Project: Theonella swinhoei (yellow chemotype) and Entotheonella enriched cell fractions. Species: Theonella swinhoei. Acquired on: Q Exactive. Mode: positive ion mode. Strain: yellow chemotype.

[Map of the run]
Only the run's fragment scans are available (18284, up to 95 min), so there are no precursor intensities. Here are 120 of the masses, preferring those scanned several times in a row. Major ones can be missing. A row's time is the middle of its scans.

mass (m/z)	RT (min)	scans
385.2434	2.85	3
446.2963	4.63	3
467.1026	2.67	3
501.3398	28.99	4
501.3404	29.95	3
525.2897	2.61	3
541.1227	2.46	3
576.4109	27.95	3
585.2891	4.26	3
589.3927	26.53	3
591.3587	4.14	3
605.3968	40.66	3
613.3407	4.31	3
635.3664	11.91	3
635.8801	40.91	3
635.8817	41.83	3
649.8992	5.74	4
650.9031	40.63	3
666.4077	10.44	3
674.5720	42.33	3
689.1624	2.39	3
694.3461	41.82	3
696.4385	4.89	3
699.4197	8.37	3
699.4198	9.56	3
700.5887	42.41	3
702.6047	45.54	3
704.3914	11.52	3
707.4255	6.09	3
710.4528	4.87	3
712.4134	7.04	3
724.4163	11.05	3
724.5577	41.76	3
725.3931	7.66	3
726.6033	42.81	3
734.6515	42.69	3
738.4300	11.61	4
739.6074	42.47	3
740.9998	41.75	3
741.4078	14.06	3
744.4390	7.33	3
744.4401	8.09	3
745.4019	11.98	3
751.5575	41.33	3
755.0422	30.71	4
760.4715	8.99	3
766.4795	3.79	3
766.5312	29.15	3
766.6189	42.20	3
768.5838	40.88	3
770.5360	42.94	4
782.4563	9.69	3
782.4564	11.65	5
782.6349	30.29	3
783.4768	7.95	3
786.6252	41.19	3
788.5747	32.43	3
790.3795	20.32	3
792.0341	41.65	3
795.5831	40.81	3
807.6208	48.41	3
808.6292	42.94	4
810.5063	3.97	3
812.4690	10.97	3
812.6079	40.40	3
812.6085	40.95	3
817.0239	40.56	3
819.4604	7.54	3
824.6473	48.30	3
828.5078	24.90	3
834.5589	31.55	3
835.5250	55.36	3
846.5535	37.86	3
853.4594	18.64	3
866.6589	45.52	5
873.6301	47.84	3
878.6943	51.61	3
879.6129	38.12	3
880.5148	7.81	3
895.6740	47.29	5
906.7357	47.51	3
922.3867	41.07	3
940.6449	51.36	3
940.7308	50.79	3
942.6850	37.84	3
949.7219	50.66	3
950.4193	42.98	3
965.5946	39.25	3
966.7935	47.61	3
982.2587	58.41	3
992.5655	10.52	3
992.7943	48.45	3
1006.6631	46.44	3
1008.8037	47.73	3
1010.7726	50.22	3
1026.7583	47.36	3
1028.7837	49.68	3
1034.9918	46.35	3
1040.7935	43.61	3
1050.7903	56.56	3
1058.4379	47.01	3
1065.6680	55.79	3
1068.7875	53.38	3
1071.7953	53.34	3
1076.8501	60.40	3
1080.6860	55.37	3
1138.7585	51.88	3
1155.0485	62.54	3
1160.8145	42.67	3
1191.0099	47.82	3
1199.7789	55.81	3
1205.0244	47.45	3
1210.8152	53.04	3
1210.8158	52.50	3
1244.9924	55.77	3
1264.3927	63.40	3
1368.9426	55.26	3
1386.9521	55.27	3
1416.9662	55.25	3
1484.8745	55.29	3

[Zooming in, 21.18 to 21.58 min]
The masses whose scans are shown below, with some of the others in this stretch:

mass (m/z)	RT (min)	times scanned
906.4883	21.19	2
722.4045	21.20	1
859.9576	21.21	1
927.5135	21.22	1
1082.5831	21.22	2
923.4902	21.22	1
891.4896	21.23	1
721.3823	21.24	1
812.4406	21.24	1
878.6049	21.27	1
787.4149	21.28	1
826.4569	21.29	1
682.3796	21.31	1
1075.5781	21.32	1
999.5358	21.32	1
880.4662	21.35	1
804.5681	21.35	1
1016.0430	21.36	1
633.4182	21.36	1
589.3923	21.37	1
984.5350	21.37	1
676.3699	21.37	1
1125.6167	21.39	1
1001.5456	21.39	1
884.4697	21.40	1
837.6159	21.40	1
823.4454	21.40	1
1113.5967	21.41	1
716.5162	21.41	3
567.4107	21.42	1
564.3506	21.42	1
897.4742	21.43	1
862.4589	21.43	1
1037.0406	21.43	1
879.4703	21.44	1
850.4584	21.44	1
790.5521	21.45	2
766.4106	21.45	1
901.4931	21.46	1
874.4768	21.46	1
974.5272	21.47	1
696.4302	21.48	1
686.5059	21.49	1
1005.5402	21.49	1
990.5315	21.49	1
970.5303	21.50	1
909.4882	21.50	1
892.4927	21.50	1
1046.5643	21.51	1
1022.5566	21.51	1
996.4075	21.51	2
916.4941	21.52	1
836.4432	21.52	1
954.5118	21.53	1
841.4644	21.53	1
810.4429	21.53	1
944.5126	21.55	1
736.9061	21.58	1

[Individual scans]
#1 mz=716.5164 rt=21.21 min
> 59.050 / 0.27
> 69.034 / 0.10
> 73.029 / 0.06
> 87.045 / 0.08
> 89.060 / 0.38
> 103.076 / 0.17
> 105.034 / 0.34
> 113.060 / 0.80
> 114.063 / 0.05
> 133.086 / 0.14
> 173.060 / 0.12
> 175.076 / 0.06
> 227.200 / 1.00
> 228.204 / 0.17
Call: Tentative composition C35H74NO13+.
Ranked candidates for C35H70O13 [M+NH4]+: 0.60 CCCCCCCCCCCC(=O)OCCOCCOCCOCCOCCOCCOCCOCCOCCOCCOCCOC; 0.40 not listed
Peak assignments: m/z 59.050 C3H7O+; m/z 69.034 C4H5O+; m/z 73.029 C3H5O2+; m/z 87.045 C4H7O2+; m/z 89.060 C4H9O2+; m/z 103.076 C5H11O2+; m/z 105.034 C7H5O+; m/z 113.060 C6H9O2+; m/z 175.076 C11H11O2+; m/z 227.200 C14H27O2+

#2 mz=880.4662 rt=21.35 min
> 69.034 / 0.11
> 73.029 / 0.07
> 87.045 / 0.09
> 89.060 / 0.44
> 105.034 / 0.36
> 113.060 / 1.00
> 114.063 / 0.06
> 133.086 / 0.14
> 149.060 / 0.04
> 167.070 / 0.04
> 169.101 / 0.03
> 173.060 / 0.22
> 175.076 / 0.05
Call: Tentative composition C45H70NO16+.
Peak assignments: m/z 69.034 C4H5O+; m/z 73.029 C3H5O2+; m/z 87.045 C4H7O2+; m/z 89.060 C4H9O2+; m/z 105.034 C7H5O+; m/z 113.060 C6H9O2+; m/z 175.076 C11H11O2+

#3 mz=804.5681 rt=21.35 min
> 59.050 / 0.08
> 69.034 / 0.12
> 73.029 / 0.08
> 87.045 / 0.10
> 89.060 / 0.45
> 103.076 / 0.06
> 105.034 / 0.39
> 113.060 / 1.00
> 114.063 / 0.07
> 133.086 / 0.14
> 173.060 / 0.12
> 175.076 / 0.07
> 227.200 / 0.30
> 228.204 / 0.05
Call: Tentative composition C39H82NO15+.
Ranked candidates for C39H78O15 [M+NH4]+: 0.27 CCCCCCCCCCCC(=O)OCCOCCOCCOCCOCCOCCOCCOCCOCCOCCOCCOCCOCCOC; 0.73 not listed
Peak assignments: m/z 59.050 C3H7O+; m/z 69.034 C4H5O+; m/z 73.029 C3H5O2+; m/z 87.045 C4H7O2+; m/z 89.060 C4H9O2+; m/z 103.076 C5H11O2+; m/z 105.034 C7H5O+; m/z 113.060 C6H9O2+; m/z 175.076 C11H11O2+; m/z 227.200 C14H27O2+

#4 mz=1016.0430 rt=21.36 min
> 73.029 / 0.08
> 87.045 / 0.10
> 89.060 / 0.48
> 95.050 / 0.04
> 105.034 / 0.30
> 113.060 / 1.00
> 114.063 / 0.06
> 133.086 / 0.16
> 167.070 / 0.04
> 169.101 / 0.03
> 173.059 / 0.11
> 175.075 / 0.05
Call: Small ions: 89.060 C4H9O2+, 87.045 C4H7O2+, 73.029 C3H5O2+.

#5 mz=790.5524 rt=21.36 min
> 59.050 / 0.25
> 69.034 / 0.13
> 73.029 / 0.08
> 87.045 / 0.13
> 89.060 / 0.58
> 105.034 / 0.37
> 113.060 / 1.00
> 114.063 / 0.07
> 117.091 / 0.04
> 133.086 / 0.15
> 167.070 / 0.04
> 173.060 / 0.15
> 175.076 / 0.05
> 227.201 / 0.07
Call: Tentative composition C38H80NO15+.
Ranked candidates for C38H76O15 [M+NH4]+: 0.41 CCCCCCCCCCCC(=O)OCCOCCOCCOCCOCCOCCOCCOCCOCCOCCOCCOCCOCCO; 0.59 not listed
Peak assignments: m/z 59.050 C3H7O+; m/z 69.034 C4H5O+; m/z 73.029 C3H5O2+; m/z 87.045 C4H7O2+; m/z 89.060 C4H9O2+; m/z 105.034 C7H5O+; m/z 113.060 C6H9O2+; m/z 167.070 C9H11O3+; m/z 175.076 C11H11O2+; m/z 227.201 C14H27O2+

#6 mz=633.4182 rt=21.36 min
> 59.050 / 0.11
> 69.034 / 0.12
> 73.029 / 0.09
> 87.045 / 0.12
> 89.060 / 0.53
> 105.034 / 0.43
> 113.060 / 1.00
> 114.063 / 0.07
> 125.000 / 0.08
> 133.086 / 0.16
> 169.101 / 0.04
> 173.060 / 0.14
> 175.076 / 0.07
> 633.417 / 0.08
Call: Tentatively CCCCCCCCCCCC(=O)OCCOCCOCCOCCOCCOCCOCCOCCOCCOC or a related isomer (C31H62O11, [M+Na]+). Another ion of the same compound would help confirm this.
Peak assignments: m/z 59.050 C3H7O+; m/z 69.034 C4H5O+; m/z 73.029 C3H5O2+; m/z 87.045 C4H7O2+; m/z 89.060 C4H9O2+; m/z 105.034 C7H5O+; m/z 113.060 C6H9O2+; m/z 633.417 precursor

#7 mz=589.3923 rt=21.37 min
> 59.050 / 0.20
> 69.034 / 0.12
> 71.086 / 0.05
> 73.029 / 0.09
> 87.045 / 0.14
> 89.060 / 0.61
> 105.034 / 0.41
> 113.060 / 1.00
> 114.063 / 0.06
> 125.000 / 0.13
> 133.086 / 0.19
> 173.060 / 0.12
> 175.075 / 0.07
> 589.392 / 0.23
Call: Tentatively CCCCCCCCCCCC(=O)OCCOCCOCCOCCOCCOCCOCCOCCOC or a related isomer (C29H58O10, [M+Na]+). Another ion of the same compound would help confirm this.
Peak assignments: m/z 59.050 C3H7O+; m/z 69.034 C4H5O+; m/z 71.086 C5H11+; m/z 73.029 C3H5O2+; m/z 87.045 C4H7O2+; m/z 89.060 C4H9O2+; m/z 105.034 C7H5O+; m/z 113.060 C6H9O2+; m/z 589.392 precursor

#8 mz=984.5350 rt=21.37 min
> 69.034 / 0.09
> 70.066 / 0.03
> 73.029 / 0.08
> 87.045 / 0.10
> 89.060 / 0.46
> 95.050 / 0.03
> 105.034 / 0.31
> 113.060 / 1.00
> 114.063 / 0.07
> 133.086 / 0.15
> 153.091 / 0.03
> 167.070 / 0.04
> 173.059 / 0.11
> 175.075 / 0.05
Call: Small ions: 89.060 C4H9O2+, 87.045 C4H7O2+, 73.029 C3H5O2+.

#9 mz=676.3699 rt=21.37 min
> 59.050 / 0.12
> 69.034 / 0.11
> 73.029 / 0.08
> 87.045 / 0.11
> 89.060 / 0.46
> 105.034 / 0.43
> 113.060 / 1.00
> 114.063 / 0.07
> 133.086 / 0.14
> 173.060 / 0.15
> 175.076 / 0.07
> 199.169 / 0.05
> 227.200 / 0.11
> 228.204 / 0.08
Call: Small ions: 89.060 C4H9O2+, 87.045 C4H7O2+, 73.029 C3H5O2+, 59.050 C3H7O+. Tentative formulas, best first: C36H54NO11+, score 0.20.

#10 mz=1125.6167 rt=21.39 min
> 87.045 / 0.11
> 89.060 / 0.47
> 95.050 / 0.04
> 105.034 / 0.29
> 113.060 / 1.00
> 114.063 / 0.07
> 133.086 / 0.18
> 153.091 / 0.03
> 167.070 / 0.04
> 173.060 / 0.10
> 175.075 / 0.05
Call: Small ions: 89.060 C4H9O2+, 87.045 C4H7O2+.

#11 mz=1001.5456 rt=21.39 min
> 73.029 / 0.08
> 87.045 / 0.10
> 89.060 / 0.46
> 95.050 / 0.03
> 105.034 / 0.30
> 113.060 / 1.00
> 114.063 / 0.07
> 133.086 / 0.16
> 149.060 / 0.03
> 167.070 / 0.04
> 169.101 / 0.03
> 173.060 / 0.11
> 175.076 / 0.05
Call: Small ions: 89.060 C4H9O2+, 87.045 C4H7O2+, 73.029 C3H5O2+.

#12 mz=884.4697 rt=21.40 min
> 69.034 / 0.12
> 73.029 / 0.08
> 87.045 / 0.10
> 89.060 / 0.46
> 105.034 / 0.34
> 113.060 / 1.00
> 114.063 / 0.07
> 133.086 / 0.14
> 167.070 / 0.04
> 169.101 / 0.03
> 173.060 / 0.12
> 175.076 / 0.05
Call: Small ions: 89.060 C4H9O2+, 87.045 C4H7O2+, 73.029 C3H5O2+.

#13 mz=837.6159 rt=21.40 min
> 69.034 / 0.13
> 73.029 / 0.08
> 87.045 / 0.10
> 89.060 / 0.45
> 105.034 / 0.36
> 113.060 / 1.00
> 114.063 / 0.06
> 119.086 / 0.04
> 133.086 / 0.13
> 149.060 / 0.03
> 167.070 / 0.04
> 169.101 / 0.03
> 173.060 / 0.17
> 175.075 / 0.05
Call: Small ions: 89.060 C4H9O2+, 87.045 C4H7O2+, 73.029 C3H5O2+.

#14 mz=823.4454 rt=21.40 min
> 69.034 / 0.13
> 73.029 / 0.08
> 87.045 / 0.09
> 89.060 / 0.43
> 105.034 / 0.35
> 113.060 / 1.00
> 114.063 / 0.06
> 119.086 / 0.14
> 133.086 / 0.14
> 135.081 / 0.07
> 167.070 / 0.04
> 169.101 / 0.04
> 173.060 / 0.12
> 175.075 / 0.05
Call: Small ions: 89.060 C4H9O2+, 87.045 C4H7O2+, 73.029 C3H5O2+.

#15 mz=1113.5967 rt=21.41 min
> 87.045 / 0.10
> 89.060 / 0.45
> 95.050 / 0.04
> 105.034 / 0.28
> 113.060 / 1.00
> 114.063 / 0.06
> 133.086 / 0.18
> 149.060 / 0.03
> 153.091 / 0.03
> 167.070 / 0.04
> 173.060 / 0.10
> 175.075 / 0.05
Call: Small ions: 89.060 C4H9O2+, 87.045 C4H7O2+.

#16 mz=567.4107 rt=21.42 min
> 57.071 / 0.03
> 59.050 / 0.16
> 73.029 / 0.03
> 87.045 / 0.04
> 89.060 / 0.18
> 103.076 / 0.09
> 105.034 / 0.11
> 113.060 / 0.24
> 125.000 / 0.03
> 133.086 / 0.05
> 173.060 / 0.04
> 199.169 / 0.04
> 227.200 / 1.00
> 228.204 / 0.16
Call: C29H59O10+; most likely C29H58O10 as [M+H]+. No structure assigned.
Ranked candidates for C29H58O10 [M+H]+: 0.56 CCCCCCCCCCCC(=O)OCCOCCOCCOCCOCCOCCOCCOCCOC; 0.44 not listed
Peak assignments: m/z 59.050 C3H7O+; m/z 89.060 C4H9O2+; m/z 103.076 C5H11O2+; m/z 105.034 C7H5O+; m/z 113.060 C6H9O2+; m/z 227.200 C14H27O2+

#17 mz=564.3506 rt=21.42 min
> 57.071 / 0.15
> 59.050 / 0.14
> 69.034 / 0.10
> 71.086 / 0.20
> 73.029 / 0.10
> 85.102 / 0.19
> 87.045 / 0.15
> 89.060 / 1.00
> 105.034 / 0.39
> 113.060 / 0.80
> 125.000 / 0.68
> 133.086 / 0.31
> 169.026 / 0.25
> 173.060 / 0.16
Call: C24H55NO11P+; most likely C24H51O11P as [M+NH4]+. No structure assigned.
Ranked candidates for C24H51O11P [M+NH4]+: 0.17 CCCCCCCCCCOCCOCCOCCOCCOCCOCCOCCOP(=O)(O)O (in silico); 0.83 not listed
Peak assignments: m/z 57.071 C4H9+; m/z 59.050 C3H7O+; m/z 69.034 C4H5O+; m/z 71.086 C5H11+; m/z 73.029 C3H5O2+; m/z 85.102 C6H13+; m/z 87.045 C4H7O2+; m/z 89.060 C4H9O2+; m/z 105.034 C7H5O+; m/z 113.060 C6H9O2+; m/z 125.000 C2H6O4P+; m/z 169.026 C4H10O5P+

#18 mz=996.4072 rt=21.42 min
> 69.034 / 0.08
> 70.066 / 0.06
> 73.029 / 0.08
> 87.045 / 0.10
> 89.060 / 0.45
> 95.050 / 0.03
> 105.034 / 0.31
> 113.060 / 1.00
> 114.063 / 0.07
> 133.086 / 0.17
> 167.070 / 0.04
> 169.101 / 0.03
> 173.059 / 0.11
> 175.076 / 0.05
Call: Small ions: 89.060 C4H9O2+, 87.045 C4H7O2+, 73.029 C3H5O2+, 70.066 C4H8N+.

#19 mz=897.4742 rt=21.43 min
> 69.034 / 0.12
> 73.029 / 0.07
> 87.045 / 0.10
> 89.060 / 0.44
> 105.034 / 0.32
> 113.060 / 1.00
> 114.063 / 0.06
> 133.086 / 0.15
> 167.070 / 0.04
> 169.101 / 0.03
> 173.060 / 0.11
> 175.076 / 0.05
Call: Small ions: 89.060 C4H9O2+, 87.045 C4H7O2+, 73.029 C3H5O2+.

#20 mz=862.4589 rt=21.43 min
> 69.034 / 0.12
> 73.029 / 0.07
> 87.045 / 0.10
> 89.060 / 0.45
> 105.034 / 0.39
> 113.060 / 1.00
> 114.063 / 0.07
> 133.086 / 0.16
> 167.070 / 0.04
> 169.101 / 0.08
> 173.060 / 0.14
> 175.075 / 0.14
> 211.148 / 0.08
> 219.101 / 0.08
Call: Tentative composition C45H68NO15+. Another ion of the same compound would help confirm this.
Peak assignments: m/z 69.034 C4H5O+; m/z 73.029 C3H5O2+; m/z 87.045 C4H7O2+; m/z 89.060 C4H9O2+; m/z 105.034 C7H5O+; m/z 113.060 C6H9O2+; m/z 167.070 C9H11O3+; m/z 169.101 C13H13+; m/z 175.075 C11H11O2+; m/z 211.148 C16H19+; m/z 219.101 C13H15O3+

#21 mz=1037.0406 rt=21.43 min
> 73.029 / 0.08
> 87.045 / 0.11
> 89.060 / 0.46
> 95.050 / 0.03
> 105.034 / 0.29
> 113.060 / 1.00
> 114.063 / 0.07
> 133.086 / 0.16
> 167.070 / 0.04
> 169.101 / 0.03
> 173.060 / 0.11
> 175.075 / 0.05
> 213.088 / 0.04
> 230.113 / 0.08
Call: Small ions: 89.060 C4H9O2+, 87.045 C4H7O2+, 73.029 C3H5O2+.

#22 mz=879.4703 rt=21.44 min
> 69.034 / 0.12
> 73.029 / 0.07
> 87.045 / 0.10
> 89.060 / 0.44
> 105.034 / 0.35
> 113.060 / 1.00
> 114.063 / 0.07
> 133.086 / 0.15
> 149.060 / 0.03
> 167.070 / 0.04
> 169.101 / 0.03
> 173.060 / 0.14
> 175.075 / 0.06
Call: Small ions: 89.060 C4H9O2+, 87.045 C4H7O2+, 73.029 C3H5O2+.

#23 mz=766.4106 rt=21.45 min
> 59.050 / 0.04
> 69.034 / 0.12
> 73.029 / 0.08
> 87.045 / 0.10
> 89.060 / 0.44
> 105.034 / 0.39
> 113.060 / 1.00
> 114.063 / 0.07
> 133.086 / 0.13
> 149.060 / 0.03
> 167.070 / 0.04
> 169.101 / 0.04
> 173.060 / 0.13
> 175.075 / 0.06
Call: Small ions: 89.060 C4H9O2+, 87.045 C4H7O2+, 73.029 C3H5O2+.

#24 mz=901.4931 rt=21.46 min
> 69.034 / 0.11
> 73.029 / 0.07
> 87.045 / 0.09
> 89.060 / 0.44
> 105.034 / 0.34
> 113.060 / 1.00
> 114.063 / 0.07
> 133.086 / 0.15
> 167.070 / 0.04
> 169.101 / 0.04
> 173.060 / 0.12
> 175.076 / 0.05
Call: Small ions: 89.060 C4H9O2+, 87.045 C4H7O2+, 73.029 C3H5O2+.

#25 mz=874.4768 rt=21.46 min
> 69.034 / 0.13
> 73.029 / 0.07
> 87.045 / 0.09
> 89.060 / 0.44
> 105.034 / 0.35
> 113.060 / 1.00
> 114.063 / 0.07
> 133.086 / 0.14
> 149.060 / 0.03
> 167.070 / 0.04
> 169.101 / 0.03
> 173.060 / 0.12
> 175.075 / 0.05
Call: Small ions: 89.060 C4H9O2+, 87.045 C4H7O2+, 73.029 C3H5O2+.

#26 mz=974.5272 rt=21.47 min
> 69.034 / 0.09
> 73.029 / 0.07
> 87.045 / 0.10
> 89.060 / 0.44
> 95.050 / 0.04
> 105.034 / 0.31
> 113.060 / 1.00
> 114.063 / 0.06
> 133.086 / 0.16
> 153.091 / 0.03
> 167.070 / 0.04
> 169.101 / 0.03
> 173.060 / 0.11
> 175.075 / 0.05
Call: Tentative composition C48H80NO19+.
Peak assignments: m/z 69.034 C4H5O+; m/z 73.029 C3H5O2+; m/z 87.045 C4H7O2+; m/z 89.060 C4H9O2+; m/z 105.034 C7H5O+; m/z 113.060 C6H9O2+; m/z 175.075 C11H11O2+

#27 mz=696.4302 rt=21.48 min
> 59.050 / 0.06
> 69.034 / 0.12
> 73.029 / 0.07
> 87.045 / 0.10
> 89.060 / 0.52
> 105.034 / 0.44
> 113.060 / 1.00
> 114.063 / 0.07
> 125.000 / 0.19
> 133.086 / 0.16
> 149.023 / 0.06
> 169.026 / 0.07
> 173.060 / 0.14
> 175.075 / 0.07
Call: Small ions: 89.060 C4H9O2+, 87.045 C4H7O2+, 73.029 C3H5O2+, 59.050 C3H7O+.

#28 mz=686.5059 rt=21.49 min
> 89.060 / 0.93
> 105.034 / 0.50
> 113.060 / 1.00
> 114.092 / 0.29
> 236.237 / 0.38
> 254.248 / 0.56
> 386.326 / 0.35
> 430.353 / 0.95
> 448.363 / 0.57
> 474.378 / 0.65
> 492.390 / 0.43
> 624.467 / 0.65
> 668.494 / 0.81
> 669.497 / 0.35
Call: Tentative composition C34H72NO12+. The call may need more than this one scan.
Peak assignments: m/z 89.060 C4H9O2+; m/z 105.034 C7H5O+; m/z 113.060 C6H9O2+; m/z 236.237 C16H30N+; m/z 254.248 C16H32NO+; m/z 448.363 C24H50NO6+; m/z 492.390 C26H54NO7+; m/z 624.467 C32H66NO10+ loss of C2H6O2; m/z 668.494 C34H70NO11+ loss of H2O

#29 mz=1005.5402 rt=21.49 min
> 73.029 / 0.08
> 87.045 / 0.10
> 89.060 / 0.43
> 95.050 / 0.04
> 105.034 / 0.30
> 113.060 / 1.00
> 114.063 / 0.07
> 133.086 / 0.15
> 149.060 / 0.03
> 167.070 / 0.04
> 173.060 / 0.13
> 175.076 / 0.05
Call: Small ions: 89.060 C4H9O2+, 87.045 C4H7O2+, 73.029 C3H5O2+.

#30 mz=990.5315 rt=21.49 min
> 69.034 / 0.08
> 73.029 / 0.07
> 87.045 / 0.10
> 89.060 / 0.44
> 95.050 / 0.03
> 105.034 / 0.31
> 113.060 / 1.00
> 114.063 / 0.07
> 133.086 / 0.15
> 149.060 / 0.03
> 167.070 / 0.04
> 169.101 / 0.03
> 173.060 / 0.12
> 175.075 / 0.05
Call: Tentative composition C48H80NO20+.
Peak assignments: m/z 69.034 C4H5O+; m/z 73.029 C3H5O2+; m/z 87.045 C4H7O2+; m/z 89.060 C4H9O2+; m/z 105.034 C7H5O+; m/z 113.060 C6H9O2+; m/z 167.070 C9H11O3+; m/z 175.075 C11H11O2+

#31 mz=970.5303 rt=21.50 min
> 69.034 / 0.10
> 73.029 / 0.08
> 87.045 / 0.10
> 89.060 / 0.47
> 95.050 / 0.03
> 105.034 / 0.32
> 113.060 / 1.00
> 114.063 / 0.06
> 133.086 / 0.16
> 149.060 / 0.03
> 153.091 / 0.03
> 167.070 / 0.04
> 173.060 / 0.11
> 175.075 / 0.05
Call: Small ions: 89.060 C4H9O2+, 87.045 C4H7O2+, 73.029 C3H5O2+.

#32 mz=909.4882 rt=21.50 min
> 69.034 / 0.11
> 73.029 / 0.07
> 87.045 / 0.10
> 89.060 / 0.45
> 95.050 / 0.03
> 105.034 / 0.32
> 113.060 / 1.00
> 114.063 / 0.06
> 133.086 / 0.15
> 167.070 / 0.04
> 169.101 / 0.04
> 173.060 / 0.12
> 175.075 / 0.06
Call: Small ions: 89.060 C4H9O2+, 87.045 C4H7O2+, 73.029 C3H5O2+.

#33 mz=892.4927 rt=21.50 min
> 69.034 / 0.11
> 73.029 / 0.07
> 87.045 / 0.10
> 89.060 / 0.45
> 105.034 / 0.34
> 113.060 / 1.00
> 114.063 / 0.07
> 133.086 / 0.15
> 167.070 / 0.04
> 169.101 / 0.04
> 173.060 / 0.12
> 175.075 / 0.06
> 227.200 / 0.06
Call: Small ions: 89.060 C4H9O2+, 87.045 C4H7O2+, 73.029 C3H5O2+.

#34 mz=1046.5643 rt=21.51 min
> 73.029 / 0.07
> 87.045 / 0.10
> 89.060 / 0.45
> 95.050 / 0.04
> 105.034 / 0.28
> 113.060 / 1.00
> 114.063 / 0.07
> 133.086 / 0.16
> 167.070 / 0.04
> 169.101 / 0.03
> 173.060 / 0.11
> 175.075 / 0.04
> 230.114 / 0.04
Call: Small ions: 89.060 C4H9O2+, 87.045 C4H7O2+, 73.029 C3H5O2+.

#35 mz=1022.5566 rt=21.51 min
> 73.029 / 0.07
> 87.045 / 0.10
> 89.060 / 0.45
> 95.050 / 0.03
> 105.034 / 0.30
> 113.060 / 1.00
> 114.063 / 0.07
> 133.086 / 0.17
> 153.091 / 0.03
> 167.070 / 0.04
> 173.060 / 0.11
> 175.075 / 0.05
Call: Small ions: 89.060 C4H9O2+, 87.045 C4H7O2+, 73.029 C3H5O2+.

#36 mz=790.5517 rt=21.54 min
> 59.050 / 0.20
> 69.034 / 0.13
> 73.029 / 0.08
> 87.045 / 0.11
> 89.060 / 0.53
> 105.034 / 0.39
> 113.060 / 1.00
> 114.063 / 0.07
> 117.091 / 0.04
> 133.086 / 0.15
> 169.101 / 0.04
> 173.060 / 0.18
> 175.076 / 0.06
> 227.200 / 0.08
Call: Tentative composition C38H80NO15+.
Ranked candidates for C38H76O15 [M+NH4]+: 0.41 CCCCCCCCCCCC(=O)OCCOCCOCCOCCOCCOCCOCCOCCOCCOCCOCCOCCOCCO; 0.59 not listed
Peak assignments: m/z 59.050 C3H7O+; m/z 69.034 C4H5O+; m/z 73.029 C3H5O2+; m/z 87.045 C4H7O2+; m/z 89.060 C4H9O2+; m/z 105.034 C7H5O+; m/z 113.060 C6H9O2+; m/z 175.076 C11H11O2+; m/z 227.200 C14H27O2+

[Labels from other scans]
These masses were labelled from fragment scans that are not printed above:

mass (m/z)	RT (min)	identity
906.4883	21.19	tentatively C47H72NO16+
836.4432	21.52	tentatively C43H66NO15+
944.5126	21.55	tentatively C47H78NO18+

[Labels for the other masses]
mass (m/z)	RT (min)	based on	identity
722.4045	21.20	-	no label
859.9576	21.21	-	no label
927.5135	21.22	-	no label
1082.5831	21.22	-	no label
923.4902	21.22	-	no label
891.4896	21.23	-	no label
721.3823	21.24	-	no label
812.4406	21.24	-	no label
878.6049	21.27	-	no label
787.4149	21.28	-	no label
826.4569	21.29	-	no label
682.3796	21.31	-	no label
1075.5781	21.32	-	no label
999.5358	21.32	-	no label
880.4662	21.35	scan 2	tentatively C45H70NO16+
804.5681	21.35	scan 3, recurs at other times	tentatively C39H82NO15+ (perhaps background, or a peak's tail)
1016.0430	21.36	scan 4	no label
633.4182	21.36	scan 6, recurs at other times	tentatively CCCCCCCCCCCC(=O)OCCOCCOCCOCCOCCOCCOCCOCCOCCOC or an isomer, C31H62O11 [M+Na]+, usually a lab contaminant (perhaps background, or a peak's tail)
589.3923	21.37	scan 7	tentatively CCCCCCCCCCCC(=O)OCCOCCOCCOCCOCCOCCOCCOCCOC or an isomer, C29H58O10 [M+Na]+, usually a lab contaminant
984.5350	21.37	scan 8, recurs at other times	no label (perhaps background, or a peak's tail)
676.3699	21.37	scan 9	no label
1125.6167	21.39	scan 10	no label
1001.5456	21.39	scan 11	no label
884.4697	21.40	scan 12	no label
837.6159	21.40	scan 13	no label
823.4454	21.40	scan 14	no label
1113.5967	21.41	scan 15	no label
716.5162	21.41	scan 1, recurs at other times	tentatively C35H74NO13+ (perhaps background, or a peak's tail)
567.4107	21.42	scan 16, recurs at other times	probably C29H58O10 [M+H]+ (perhaps background, or a peak's tail)
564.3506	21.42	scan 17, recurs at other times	probably C24H51O11P [M+NH4]+ (perhaps background, or a peak's tail)
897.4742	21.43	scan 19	no label
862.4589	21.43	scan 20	tentatively C45H68NO15+
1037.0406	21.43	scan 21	no label
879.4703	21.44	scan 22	no label
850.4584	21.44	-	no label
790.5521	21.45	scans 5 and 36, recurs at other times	tentatively C38H80NO15+ (perhaps background, or a peak's tail)
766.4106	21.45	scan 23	no label
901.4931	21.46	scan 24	no label
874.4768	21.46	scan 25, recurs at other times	no label (perhaps background, or a peak's tail)
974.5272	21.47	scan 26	tentatively C48H80NO19+
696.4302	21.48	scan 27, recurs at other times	no label (perhaps background, or a peak's tail)
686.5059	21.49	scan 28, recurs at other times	tentatively C34H72NO12+ (perhaps background, or a peak's tail)
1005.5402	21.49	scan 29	no label
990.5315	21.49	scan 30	tentatively C48H80NO20+
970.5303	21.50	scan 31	no label
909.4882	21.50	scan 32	no label
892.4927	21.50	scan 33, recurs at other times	no label (perhaps background, or a peak's tail)
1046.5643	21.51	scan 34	no label
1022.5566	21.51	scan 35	no label
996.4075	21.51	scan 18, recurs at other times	no label (perhaps background, or a peak's tail)
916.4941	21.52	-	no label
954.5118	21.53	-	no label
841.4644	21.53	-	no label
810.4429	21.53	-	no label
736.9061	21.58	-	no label